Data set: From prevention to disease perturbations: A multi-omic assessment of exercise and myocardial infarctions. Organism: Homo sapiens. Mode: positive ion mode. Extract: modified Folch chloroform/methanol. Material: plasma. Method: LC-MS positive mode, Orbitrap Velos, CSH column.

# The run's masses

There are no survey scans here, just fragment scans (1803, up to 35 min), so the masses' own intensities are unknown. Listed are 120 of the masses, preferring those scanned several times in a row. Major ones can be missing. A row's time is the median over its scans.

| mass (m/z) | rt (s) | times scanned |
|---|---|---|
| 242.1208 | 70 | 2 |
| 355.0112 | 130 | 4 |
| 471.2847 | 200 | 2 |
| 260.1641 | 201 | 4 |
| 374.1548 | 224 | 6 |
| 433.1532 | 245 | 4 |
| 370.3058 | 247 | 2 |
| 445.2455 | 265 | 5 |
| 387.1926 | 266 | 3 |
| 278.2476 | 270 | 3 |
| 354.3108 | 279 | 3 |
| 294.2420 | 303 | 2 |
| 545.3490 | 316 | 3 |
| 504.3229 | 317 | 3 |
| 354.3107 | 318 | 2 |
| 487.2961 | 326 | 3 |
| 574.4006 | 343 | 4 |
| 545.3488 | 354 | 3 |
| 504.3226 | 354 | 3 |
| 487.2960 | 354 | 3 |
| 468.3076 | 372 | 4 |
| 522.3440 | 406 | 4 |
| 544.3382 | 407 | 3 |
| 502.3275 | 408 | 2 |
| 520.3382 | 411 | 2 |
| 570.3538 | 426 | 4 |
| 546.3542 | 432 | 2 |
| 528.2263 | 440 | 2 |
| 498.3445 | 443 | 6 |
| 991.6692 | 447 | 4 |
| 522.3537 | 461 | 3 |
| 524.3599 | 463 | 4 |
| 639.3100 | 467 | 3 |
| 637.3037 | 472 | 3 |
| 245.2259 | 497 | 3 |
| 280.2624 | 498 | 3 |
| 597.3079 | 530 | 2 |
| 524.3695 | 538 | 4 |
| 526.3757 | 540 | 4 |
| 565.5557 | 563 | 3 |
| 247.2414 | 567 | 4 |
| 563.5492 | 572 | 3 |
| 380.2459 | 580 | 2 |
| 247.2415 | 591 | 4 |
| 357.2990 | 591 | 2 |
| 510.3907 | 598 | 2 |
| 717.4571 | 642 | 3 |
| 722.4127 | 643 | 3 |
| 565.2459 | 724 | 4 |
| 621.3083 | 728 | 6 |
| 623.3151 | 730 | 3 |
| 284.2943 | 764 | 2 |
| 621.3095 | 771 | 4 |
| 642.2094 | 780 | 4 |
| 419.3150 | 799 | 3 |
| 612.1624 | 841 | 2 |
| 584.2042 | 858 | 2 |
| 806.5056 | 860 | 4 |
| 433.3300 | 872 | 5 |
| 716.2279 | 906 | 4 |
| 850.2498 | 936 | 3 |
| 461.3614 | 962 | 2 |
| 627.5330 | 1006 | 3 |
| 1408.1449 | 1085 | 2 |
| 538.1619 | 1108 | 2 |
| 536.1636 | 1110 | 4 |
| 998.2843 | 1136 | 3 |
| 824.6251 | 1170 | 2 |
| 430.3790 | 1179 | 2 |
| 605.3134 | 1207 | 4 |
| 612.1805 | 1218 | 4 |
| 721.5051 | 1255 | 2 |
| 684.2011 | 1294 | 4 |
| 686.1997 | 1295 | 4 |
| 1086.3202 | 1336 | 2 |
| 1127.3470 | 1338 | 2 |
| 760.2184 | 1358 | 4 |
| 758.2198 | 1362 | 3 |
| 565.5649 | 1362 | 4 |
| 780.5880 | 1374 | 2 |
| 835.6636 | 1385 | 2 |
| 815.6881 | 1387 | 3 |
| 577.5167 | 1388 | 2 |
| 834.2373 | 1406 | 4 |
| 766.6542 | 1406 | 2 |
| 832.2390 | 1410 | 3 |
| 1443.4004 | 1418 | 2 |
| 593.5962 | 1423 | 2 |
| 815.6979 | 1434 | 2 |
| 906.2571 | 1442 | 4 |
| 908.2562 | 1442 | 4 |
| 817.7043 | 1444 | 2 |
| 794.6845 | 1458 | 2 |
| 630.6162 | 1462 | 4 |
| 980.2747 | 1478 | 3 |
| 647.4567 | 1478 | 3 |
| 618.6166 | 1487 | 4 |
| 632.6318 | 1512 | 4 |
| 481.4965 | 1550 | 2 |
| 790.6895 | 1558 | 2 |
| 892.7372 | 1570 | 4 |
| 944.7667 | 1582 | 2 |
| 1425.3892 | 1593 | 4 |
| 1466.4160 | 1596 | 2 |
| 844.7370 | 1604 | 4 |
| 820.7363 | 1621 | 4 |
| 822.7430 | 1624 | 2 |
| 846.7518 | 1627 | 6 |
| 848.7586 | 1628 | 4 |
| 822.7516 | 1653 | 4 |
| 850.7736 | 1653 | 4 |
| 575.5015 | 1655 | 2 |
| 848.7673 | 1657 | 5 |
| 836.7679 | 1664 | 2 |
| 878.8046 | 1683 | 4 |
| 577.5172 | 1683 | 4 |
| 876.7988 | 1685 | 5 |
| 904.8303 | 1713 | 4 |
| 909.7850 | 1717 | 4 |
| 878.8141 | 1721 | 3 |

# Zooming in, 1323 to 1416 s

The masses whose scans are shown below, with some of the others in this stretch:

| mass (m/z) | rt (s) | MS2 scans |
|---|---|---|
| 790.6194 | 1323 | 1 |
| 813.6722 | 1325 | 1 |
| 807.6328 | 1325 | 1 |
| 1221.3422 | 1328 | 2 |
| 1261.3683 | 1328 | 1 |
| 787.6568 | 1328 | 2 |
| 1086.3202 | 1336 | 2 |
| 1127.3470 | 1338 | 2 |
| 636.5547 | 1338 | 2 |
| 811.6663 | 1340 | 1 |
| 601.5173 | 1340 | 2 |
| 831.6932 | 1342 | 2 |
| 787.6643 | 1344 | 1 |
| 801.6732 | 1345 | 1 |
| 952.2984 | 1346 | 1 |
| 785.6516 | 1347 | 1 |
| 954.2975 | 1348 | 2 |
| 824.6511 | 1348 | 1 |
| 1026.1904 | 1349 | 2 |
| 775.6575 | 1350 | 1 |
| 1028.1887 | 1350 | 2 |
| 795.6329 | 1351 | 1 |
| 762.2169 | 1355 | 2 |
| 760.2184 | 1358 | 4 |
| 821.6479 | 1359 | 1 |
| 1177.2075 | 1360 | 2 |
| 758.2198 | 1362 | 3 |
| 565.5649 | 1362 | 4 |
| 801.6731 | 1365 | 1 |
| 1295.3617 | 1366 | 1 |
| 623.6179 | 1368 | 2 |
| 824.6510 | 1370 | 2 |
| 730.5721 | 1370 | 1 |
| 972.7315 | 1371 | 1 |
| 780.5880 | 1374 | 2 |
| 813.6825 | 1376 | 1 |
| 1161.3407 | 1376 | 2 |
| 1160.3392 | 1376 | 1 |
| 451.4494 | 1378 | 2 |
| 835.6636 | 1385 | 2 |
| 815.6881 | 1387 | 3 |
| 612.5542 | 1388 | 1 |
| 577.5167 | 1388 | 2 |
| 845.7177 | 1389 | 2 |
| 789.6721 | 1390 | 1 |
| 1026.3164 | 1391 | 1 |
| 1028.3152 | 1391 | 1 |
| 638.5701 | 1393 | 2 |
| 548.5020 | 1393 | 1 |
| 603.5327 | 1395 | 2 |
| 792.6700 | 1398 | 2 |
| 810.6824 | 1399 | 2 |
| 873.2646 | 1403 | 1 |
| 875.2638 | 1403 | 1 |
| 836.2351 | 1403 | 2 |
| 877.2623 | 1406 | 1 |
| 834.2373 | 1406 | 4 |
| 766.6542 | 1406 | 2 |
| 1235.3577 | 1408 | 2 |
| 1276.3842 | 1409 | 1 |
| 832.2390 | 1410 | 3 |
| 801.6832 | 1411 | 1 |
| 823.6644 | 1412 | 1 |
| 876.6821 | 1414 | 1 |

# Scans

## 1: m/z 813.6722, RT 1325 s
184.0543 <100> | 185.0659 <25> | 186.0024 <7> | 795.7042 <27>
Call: Tentative composition C47H92N2O6P+. The selected precursor is its M+2 isotope peak.

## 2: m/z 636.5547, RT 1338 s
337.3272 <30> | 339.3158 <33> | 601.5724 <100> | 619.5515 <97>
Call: Likely inorganic or metal-containing ion. (p = 0.80)

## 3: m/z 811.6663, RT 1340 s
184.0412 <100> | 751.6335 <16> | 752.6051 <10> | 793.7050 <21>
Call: Tentative composition C47H92N2O6P+.

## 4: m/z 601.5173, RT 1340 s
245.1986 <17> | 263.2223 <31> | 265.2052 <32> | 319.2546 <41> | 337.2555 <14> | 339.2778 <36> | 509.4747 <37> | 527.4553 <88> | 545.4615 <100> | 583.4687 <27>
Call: Tentative composition C39H69O4+. This scan alone may not settle the call.

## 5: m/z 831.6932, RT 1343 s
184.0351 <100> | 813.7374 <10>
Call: Tentative composition C47H96N2O7P+. This scan alone may not settle the call.

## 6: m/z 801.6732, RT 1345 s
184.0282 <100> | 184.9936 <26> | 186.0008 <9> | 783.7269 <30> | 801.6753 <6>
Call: Probably SM 41:2;O2, C46H91N2O6P, as [M+H]+. The selected precursor is its M+2 isotope peak. (p = 0.84)

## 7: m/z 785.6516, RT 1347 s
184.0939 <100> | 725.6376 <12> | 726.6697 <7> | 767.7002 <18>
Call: Tentative composition C45H90N2O6P+.

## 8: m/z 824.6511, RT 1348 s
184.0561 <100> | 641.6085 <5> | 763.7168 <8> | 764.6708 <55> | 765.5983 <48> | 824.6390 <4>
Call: Tentative composition C48H91NO7P+. This scan alone may not settle the call.

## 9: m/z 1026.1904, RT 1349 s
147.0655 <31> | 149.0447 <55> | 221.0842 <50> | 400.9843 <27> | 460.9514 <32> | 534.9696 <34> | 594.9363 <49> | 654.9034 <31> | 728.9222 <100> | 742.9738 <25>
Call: Small ions: 149.0447 C5H9O5+, 147.0655 C6H11O4+.

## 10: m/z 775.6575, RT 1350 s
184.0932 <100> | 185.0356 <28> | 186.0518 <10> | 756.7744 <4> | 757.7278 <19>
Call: Tentative composition C44H90N2O6P+. The selected precursor is its M+2 isotope peak.

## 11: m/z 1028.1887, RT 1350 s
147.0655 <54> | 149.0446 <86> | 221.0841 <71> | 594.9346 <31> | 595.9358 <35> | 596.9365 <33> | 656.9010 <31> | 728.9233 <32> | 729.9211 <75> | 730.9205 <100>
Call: Small ions: 149.0446 C5H9O5+, 147.0655 C6H11O4+.

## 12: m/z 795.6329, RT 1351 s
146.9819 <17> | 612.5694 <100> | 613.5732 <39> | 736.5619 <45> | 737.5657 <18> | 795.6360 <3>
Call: C44H89N2NaO6P+; most likely C44H89N2O6P as [M+Na]+. No structure assigned. (p = 0.78). Likely class: Sphingolipids.
Fragment ions: 146.9819 C2H5NaO4P+; 736.5619 C41H80NNaO6P+ (C3H9N lost); 795.6360 C44H89N2NaO6P+ precursor

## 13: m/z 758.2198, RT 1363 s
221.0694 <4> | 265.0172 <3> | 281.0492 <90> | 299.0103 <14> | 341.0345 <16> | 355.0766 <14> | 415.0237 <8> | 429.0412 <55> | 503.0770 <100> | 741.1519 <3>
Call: Likely siloxane background ion. This scan alone may not settle the call. (p = 0.93)

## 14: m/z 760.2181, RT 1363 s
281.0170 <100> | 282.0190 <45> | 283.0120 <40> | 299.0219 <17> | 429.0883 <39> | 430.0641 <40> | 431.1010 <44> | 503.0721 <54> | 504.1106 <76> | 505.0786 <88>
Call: Likely siloxane background ion. This scan alone may not settle the call. (p = 0.93)

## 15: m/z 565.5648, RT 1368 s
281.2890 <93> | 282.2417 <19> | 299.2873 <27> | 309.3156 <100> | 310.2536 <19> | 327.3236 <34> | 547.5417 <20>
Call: Composition C36H73N2O2+; not identified further. This scan alone may not settle the call.

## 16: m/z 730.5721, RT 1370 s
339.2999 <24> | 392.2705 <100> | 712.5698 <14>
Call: Tentative composition C41H81NO7P+. (p = 0.75) Likely class: Glycerophospholipids.

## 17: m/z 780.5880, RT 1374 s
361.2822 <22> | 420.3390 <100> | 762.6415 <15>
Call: Tentative composition C45H83NO7P+. (p = 0.73) Likely class: Glycerophospholipids.

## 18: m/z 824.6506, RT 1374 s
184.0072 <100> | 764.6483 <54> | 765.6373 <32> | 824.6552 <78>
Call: C48H91NO7P+; most likely C48H90NO7P as [M+H]+. No structure assigned. This scan alone may not settle the call. (p = 0.75).
Fragment ions: 765.6373 C46H88NO5P+•; 824.6552 C48H91NO7P+ precursor

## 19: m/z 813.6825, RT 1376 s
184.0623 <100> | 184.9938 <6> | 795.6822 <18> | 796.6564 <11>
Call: Probably SM 42:2;O2, C47H93N2O6P, as [M+H]+. This scan alone may not settle the call. (p = 0.84).
Fragment ions: 184.0623 C11H8N2O+•; 796.6564 C47H91NO6P+ (NH3 lost)

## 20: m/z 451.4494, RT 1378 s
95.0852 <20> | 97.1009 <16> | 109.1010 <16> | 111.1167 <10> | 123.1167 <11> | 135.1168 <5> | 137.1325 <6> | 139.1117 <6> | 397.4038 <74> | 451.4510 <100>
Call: Tentative composition C30H59O2+. This ion alone may not settle the call. (p = 0.74).
Fragment ions: 95.0852 C7H11+; 97.1009 C7H13+; 109.1010 C8H13+; 111.1167 C8H15+; 123.1167 C9H15+; 135.1168 C10H15+; 137.1325 C10H17+; 139.1117 C9H15O+; 397.4038 C26H53O2+ (C4H6 lost); 451.4510 C30H59O2+ precursor

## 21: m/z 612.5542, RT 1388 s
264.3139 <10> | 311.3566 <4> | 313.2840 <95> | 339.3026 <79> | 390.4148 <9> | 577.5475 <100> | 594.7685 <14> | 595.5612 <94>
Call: Tentative composition C37H74NO5+. This scan alone may not settle the call.

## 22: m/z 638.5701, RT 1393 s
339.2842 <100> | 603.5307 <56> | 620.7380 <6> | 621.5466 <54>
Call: Composition C39H76NO5+; not identified further. This scan alone may not settle the call.

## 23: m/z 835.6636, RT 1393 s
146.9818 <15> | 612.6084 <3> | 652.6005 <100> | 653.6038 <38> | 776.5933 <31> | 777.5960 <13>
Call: C47H93N2NaO6P+; most likely C47H93N2O6P as [M+Na]+. No structure assigned. (p = 0.94). Likely class: Sphingolipids.
Fragment ions: 146.9818 C2H5NaO4P+; 776.5933 C44H84NNaO6P+ (C3H9N lost)

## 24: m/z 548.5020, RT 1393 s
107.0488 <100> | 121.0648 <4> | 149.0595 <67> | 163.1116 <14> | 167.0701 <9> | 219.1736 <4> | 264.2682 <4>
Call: Likely Irganox 1076, CCCCCCCCCCCCCCCCCCOC(=O)CCc1cc(C(C)(C)C)c(O)c(C(C)(C)C)c1 or a close isomer (C35H62O3, [M+NH4]+). (p = 0.81). Likely class: Fatty Acyls.
Fragment ions: 107.0488 C7H7O+; 149.0595 C9H9O2+; 163.1116 C11H15O+; 167.0701 C9H11O3+

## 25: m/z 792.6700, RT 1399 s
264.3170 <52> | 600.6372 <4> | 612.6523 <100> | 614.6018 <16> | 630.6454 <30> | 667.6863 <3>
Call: Composition C48H90NO7+; not identified further. This scan alone may not settle the call.

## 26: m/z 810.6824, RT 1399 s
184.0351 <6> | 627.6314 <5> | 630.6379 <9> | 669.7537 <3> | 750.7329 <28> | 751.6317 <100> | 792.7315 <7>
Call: Tentative composition C48H92NO8+. This scan alone may not settle the call. (p = 0.71).
Fragment ions: 751.6317 C45H85NO7+•

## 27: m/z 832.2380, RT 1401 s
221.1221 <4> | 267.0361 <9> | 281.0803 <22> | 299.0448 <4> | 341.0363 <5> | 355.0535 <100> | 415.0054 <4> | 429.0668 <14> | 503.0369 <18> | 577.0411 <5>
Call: Likely siloxane background ion. This scan alone may not settle the call. (p = 0.93)

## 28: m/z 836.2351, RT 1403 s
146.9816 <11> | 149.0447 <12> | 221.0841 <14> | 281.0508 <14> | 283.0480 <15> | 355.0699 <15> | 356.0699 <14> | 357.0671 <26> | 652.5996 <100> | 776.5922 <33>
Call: Small ions: 149.0447 C5H9O5+.

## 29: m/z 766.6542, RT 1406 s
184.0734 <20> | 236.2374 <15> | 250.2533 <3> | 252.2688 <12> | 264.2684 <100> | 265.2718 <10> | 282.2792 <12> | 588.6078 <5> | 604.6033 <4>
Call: C46H88NO7+; most likely C46H89NO8 as [M+H-H2O]+. No structure assigned. (p = 0.96).
Fragment ions: 236.2374 C16H30N+; 252.2688 C17H34N+; 264.2684 C18H34N+; 282.2792 C18H36NO+; 588.6078 C40H78NO+

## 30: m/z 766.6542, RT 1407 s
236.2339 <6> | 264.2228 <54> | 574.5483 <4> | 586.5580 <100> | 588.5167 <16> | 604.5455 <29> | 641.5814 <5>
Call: Composition C46H88NO7+; not identified further. This scan alone may not settle the call.

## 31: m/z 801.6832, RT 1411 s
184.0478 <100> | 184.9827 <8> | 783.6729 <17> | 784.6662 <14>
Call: Tentative composition C46H94N2O6P+.

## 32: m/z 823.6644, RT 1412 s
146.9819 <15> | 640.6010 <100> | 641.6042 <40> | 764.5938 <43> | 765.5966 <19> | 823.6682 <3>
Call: C46H93N2NaO6P+; most likely C46H93N2O6P as [M+Na]+. No structure assigned. (p = 0.89). Likely class: Sphingolipids.
Fragment ions: 146.9819 C2H5NaO4P+; 764.5938 C43H84NNaO6P+ (C3H9N lost); 823.6682 C46H93N2NaO6P+ precursor

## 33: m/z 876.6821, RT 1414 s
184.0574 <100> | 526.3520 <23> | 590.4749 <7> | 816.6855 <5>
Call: Tentative composition C52H95NO7P+. This scan alone may not settle the call.

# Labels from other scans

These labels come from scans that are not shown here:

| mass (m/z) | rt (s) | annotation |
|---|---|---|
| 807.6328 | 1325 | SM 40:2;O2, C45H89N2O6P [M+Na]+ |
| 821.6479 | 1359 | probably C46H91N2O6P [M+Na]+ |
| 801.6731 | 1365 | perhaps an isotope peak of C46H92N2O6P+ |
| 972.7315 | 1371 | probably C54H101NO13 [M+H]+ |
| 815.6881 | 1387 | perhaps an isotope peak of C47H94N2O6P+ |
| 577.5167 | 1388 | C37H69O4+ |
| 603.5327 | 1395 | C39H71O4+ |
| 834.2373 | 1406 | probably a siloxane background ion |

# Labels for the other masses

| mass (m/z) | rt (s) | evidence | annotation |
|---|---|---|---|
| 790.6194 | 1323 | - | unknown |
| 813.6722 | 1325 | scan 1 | perhaps an isotope peak of C47H92N2O6P+ |
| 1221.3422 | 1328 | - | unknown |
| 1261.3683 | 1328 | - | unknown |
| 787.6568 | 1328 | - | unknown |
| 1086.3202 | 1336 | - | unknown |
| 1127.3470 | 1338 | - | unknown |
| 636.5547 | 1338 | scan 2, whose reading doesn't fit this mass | unknown |
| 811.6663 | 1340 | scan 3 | tentatively C47H92N2O6P+ |
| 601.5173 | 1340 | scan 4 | tentatively C39H69O4+ |
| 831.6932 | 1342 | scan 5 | tentatively C47H96N2O7P+ |
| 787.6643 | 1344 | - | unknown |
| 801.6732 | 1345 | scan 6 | perhaps an isotope peak of C46H92N2O6P+ |
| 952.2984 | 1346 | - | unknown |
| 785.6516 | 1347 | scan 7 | tentatively C45H90N2O6P+ |
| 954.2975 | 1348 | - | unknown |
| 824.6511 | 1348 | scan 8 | tentatively C48H91NO7P+ |
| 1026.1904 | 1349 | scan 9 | unknown |
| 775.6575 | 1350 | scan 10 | perhaps an isotope peak of C44H90N2O6P+ |
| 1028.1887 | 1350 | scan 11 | unknown |
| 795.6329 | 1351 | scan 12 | probably C44H89N2O6P [M+Na]+ |
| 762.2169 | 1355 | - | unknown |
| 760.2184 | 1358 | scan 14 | probably a siloxane background ion |
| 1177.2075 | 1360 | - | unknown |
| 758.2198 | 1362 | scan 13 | probably a siloxane background ion |
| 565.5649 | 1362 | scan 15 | probably C36H73N2O2+ |
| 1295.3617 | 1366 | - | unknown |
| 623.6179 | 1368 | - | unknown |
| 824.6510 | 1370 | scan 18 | probably C48H90NO7P [M+H]+ |
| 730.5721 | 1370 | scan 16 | tentatively C41H81NO7P+ |
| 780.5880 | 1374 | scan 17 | tentatively C45H83NO7P+ |
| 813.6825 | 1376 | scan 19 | likely SM 42:2;O2, C47H93N2O6P [M+H]+ |
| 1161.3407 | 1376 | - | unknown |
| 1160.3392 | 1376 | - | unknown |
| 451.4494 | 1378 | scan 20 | tentatively C30H59O2+ |
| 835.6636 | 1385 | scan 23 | probably C47H93N2O6P [M+Na]+ |
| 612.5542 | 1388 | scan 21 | tentatively C37H74NO5+ |
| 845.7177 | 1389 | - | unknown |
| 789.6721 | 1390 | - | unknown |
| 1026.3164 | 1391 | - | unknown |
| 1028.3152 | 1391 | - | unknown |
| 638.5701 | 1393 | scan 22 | probably C39H76NO5+ |
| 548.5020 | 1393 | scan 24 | likely Irganox 1076 or an isomer, C35H62O3 [M+NH4]+, usually a lab contaminant |
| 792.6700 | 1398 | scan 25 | probably C48H90NO7+ |
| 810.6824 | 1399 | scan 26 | tentatively C48H92NO8+ |
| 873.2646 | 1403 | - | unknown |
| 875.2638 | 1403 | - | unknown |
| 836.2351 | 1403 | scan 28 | unknown |
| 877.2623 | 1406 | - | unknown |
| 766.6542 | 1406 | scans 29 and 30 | probably C46H89NO8 [M+H-H2O]+ |
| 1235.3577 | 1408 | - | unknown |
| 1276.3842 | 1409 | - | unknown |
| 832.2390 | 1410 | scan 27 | probably a siloxane background ion |
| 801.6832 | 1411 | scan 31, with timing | probably [M+H]+ of the molecule that gives 823.6644 (C46H93N2O6P) |
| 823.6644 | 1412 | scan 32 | probably C46H93N2O6P [M+Na]+ |
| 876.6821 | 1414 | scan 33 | tentatively C52H95NO7P+ |

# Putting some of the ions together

- At 1412 s, 2 masses probably come from one molecule, C46H93N2O6P: 823.6644 [M+Na]+ and 801.6832 [M+H]+.